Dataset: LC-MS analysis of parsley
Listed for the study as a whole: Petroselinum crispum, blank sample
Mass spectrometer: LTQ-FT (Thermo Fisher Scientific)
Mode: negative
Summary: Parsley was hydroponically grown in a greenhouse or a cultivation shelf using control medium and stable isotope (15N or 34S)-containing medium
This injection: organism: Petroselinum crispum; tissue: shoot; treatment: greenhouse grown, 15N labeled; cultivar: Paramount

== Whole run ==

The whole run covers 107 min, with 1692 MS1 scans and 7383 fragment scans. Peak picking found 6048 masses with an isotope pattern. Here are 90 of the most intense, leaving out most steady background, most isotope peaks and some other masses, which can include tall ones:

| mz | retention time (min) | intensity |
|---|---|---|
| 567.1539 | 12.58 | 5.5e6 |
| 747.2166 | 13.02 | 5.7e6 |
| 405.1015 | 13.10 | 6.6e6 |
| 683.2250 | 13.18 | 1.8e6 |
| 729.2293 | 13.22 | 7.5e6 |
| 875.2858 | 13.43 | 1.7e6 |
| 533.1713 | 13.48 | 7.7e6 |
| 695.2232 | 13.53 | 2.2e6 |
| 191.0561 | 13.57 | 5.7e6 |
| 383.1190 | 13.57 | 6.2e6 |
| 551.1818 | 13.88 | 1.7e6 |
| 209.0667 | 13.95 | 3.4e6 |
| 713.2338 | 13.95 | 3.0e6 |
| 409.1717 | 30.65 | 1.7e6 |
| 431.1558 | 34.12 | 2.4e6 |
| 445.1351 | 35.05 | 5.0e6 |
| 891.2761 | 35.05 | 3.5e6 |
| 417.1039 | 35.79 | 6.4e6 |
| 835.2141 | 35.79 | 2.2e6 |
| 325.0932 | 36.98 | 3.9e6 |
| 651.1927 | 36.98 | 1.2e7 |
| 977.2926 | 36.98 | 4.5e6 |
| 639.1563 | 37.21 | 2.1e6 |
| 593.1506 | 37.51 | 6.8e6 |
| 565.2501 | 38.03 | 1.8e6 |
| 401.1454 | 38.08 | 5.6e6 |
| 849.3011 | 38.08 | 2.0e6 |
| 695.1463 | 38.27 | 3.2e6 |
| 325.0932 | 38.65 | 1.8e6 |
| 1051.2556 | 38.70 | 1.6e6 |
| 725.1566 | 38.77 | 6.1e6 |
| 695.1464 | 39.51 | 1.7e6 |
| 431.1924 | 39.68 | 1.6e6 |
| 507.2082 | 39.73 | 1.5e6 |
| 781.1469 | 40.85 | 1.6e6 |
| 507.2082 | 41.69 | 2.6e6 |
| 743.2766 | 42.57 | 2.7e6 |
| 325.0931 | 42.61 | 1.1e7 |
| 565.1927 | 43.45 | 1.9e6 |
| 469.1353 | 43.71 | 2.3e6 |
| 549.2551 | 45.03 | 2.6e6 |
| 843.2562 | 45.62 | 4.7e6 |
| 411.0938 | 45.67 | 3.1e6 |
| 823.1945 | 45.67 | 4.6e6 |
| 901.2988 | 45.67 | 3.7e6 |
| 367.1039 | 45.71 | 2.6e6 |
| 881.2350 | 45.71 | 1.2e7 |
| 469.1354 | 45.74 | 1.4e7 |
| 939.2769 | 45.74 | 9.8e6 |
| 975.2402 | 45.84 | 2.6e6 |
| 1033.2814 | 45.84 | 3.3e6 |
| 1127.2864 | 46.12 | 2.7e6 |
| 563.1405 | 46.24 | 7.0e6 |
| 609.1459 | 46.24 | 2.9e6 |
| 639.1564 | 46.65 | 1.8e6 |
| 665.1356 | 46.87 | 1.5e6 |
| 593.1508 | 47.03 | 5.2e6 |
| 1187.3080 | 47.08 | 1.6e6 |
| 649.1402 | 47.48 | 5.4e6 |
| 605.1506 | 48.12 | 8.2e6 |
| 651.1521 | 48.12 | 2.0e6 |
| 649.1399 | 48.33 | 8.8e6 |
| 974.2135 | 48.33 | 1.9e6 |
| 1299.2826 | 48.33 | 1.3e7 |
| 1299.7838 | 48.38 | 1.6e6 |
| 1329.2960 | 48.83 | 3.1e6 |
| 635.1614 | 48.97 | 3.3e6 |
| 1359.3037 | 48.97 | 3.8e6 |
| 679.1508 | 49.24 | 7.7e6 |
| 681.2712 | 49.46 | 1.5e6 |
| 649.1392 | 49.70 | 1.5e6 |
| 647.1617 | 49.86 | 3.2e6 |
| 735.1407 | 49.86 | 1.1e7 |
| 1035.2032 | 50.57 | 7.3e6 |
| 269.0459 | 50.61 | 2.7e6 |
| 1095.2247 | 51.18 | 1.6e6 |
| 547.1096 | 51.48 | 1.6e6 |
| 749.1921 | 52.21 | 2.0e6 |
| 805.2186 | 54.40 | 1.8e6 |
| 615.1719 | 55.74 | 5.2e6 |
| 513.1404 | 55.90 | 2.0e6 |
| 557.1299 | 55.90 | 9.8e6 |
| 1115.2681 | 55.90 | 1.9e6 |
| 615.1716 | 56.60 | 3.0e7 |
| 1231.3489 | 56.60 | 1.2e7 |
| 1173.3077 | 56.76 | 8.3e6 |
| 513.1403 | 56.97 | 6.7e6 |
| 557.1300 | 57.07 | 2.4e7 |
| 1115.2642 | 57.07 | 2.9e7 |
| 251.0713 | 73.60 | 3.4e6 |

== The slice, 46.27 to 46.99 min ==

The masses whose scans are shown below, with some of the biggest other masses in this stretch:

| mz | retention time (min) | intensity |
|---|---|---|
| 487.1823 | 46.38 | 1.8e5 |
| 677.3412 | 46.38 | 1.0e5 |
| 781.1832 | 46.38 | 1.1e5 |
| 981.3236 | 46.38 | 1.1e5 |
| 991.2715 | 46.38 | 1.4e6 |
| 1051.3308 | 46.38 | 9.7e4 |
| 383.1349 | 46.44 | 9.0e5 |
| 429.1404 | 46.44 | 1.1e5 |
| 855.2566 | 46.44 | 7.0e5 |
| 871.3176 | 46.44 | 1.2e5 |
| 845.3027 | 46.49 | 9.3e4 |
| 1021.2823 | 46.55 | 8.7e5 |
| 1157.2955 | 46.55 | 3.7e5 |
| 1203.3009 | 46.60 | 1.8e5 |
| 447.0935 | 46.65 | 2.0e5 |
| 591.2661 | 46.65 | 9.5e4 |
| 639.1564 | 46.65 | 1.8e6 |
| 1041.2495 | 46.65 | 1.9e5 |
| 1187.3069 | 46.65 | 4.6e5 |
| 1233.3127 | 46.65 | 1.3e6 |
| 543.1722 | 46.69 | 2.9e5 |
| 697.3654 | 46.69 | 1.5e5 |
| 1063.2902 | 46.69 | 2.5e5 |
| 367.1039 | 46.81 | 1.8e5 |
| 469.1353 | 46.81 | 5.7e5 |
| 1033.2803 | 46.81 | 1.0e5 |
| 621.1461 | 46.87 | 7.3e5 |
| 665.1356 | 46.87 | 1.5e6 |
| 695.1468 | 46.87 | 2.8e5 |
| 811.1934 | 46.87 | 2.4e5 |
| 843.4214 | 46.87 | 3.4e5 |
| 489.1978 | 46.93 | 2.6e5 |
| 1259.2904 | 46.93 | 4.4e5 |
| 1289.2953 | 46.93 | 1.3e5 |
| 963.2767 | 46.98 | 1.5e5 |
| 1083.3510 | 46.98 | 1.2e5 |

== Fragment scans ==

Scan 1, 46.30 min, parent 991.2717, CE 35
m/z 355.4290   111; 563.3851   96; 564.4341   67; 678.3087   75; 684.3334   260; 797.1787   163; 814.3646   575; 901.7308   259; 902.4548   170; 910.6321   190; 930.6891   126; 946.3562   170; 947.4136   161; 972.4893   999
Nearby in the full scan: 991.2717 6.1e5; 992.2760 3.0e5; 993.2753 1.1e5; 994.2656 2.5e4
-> Ion C45H51O25-, likely [M+CH3COO]- of C43H48O23; structure open. Some main peaks are unassigned, so the spectrum may be mixed.

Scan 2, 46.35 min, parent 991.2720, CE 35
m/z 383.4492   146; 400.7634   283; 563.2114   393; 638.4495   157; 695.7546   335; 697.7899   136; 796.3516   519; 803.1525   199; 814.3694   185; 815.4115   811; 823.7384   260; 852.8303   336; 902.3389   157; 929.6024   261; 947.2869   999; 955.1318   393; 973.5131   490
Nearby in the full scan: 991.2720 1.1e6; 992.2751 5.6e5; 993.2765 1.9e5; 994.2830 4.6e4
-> Ion formula probably C45H51O25-. Some main peaks are unassigned, so the spectrum may be mixed.

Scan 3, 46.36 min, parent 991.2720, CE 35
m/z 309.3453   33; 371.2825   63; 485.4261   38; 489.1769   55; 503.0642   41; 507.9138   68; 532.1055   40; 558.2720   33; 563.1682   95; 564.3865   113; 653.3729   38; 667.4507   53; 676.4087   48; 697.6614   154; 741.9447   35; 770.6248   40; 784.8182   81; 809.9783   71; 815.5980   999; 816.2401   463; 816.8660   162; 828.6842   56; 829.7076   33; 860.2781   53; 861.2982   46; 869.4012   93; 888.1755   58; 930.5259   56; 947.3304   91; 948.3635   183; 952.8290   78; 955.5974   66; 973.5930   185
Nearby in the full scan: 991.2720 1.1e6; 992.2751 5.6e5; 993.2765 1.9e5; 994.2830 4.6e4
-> Ion formula probably C45H51O25-. Some main peaks are unassigned, so the spectrum may be mixed.

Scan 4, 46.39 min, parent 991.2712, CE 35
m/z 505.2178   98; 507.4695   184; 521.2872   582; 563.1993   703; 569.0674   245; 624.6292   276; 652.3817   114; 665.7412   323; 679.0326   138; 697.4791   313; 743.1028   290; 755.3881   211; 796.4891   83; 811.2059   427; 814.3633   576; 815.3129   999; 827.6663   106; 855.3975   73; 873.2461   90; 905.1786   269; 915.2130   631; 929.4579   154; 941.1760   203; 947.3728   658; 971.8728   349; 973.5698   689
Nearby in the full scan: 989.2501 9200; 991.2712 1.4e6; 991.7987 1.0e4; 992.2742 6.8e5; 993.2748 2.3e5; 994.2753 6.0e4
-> Ion formula probably C45H51O25-. A better scan would help confirm this. Some main peaks are unassigned, so the spectrum may be mixed.

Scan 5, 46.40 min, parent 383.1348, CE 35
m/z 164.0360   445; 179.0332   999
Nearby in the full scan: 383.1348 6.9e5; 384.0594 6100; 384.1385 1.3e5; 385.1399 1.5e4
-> Ion formula probably C18H23O9-. A better scan would help confirm this.

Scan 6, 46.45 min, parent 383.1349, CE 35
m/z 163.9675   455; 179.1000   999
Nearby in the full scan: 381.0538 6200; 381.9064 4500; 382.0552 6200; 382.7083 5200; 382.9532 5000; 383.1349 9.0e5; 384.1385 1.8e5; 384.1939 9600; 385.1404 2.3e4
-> Ion formula probably C18H23O9-. A better scan would help confirm this. Some main peaks are unassigned, so the spectrum may be mixed.

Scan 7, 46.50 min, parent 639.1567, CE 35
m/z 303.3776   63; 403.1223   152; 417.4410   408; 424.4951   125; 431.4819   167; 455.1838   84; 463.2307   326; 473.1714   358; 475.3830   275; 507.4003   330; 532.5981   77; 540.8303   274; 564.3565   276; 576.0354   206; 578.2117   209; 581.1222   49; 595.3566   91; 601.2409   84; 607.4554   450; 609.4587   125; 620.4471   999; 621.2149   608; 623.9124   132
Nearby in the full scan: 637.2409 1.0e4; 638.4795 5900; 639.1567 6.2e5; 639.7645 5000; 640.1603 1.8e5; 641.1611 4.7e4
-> Ion formula probably C28H31O17-. A better scan would help confirm this. Some main peaks are unassigned, so the spectrum may be mixed.

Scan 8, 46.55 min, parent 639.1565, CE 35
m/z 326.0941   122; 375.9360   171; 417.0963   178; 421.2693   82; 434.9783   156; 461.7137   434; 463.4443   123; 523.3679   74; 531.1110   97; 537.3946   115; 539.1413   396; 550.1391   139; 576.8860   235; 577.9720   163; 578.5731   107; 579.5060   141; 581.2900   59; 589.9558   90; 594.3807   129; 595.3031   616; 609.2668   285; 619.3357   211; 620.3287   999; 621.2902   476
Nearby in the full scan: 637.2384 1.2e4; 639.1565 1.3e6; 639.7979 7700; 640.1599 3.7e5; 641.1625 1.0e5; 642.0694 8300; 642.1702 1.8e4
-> Composition C28H31O17-; not identified further. Some main peaks are unassigned, so the spectrum may be mixed.

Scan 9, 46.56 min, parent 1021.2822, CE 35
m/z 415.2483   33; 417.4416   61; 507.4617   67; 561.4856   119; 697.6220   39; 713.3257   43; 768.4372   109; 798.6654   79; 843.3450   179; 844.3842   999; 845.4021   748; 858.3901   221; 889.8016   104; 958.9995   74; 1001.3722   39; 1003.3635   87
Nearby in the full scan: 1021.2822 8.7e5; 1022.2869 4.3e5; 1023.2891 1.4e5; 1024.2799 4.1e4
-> Ion formula probably C46H53O26-. A better scan would help confirm this. Some main peaks are unassigned, so the spectrum may be mixed.

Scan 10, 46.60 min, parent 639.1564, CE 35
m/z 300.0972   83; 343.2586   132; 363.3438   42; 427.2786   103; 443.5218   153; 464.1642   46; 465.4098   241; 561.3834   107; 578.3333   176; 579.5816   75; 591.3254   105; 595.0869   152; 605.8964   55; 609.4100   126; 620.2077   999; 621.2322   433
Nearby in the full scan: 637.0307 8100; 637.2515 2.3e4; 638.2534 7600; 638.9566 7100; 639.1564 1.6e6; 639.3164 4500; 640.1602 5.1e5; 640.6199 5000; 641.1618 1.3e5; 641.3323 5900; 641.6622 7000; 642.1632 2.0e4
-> Ion formula probably C28H31O17-. A better scan would help confirm this. Some main peaks are unassigned, so the spectrum may be mixed.

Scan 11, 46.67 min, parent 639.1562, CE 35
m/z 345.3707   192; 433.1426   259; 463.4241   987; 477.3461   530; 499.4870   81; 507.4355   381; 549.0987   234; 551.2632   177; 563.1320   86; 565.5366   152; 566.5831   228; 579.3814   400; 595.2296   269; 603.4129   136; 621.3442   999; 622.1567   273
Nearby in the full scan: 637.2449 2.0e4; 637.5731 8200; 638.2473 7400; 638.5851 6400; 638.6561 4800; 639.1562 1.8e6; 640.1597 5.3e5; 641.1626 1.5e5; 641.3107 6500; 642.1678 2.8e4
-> Ion formula probably C28H31O17-. Some main peaks are unassigned, so the spectrum may be mixed.

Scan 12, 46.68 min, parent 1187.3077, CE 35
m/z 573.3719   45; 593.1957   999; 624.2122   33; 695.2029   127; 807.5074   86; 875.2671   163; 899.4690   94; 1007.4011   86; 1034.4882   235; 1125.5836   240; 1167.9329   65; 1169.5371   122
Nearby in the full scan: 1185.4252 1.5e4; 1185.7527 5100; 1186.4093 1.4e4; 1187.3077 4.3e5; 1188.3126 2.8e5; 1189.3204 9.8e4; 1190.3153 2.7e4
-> Ion formula probably C54H59O30-. Some main peaks are unassigned, so the spectrum may be mixed.

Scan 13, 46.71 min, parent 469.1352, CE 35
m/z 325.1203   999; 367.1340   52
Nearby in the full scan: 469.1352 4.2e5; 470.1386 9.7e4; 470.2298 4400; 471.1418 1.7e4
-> Ion formula probably C21H25O12-. A better scan would help confirm this. Some main peaks are unassigned, so the spectrum may be mixed.

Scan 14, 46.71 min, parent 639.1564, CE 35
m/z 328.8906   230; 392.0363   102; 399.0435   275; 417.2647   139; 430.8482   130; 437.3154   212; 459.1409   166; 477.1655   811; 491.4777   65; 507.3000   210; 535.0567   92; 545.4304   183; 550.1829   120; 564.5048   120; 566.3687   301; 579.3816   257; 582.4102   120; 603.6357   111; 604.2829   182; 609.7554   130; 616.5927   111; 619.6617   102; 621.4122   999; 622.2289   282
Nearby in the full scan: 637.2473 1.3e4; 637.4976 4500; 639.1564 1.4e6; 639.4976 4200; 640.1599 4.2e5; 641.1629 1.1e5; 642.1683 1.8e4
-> Ion formula probably C28H31O17-. Some main peaks are unassigned, so the spectrum may be mixed.

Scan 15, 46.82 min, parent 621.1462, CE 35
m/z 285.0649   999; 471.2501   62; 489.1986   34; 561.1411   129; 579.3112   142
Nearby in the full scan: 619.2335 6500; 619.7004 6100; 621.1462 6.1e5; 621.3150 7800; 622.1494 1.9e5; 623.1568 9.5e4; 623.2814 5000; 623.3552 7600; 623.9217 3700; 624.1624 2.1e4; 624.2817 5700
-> Ion formula probably C28H29O16-. A better scan would help confirm this. Some main peaks are unassigned, so the spectrum may be mixed.

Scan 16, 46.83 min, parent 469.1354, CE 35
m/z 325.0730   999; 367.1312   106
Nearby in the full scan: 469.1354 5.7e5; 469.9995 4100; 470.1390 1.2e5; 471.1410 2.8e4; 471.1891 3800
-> Ion formula probably C21H25O12-. A better scan would help confirm this.
Fragment ions: m/z 325.0730 C18H13O6-

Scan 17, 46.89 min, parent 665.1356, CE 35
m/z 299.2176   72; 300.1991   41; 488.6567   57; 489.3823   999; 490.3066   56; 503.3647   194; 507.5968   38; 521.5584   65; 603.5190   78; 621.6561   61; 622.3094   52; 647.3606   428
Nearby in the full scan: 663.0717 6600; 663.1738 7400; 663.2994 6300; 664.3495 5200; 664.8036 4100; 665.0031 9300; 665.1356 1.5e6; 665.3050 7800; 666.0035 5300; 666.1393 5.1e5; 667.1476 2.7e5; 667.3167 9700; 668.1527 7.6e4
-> Ion formula probably C29H29O18-. A better scan would help confirm this. Some main peaks are unassigned, so the spectrum may be mixed.

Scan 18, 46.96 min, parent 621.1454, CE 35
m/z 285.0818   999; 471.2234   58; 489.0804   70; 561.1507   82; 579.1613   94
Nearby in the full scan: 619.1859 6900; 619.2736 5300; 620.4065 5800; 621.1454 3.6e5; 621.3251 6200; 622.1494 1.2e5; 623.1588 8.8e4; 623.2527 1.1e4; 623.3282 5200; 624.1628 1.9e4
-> Composition C28H29O16-; not identified further.
Fragment ions: m/z 285.0818 C9H17O10-

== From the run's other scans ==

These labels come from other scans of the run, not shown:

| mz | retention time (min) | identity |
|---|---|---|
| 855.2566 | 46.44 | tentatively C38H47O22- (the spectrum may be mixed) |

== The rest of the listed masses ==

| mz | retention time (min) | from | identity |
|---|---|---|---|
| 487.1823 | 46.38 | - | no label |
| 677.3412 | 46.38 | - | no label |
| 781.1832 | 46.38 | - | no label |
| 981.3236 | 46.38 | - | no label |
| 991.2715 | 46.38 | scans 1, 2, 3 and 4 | probably C43H48O23 [M+CH3COO]- (the spectrum may be mixed) |
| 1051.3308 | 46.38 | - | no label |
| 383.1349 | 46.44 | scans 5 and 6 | tentatively C18H23O9- |
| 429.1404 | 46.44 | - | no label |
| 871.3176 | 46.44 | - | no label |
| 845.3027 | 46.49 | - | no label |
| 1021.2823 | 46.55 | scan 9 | tentatively C46H53O26- (the spectrum may be mixed) |
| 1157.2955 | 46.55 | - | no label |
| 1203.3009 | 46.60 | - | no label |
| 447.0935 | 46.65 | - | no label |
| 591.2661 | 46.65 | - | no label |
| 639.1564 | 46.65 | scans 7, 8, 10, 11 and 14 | tentatively C28H31O17- (the spectrum may be mixed) |
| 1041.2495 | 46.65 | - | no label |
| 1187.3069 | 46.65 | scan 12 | tentatively C54H59O30- (the spectrum may be mixed) |
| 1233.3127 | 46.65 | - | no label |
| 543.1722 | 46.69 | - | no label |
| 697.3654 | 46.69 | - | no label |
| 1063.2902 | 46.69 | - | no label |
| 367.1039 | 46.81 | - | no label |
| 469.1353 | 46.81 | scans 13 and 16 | tentatively C21H25O12- (the spectrum may be mixed) |
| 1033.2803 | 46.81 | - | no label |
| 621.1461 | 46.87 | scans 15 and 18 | tentatively C28H29O16- (the spectrum may be mixed) |
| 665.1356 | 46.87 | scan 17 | tentatively C29H29O18- (the spectrum may be mixed) |
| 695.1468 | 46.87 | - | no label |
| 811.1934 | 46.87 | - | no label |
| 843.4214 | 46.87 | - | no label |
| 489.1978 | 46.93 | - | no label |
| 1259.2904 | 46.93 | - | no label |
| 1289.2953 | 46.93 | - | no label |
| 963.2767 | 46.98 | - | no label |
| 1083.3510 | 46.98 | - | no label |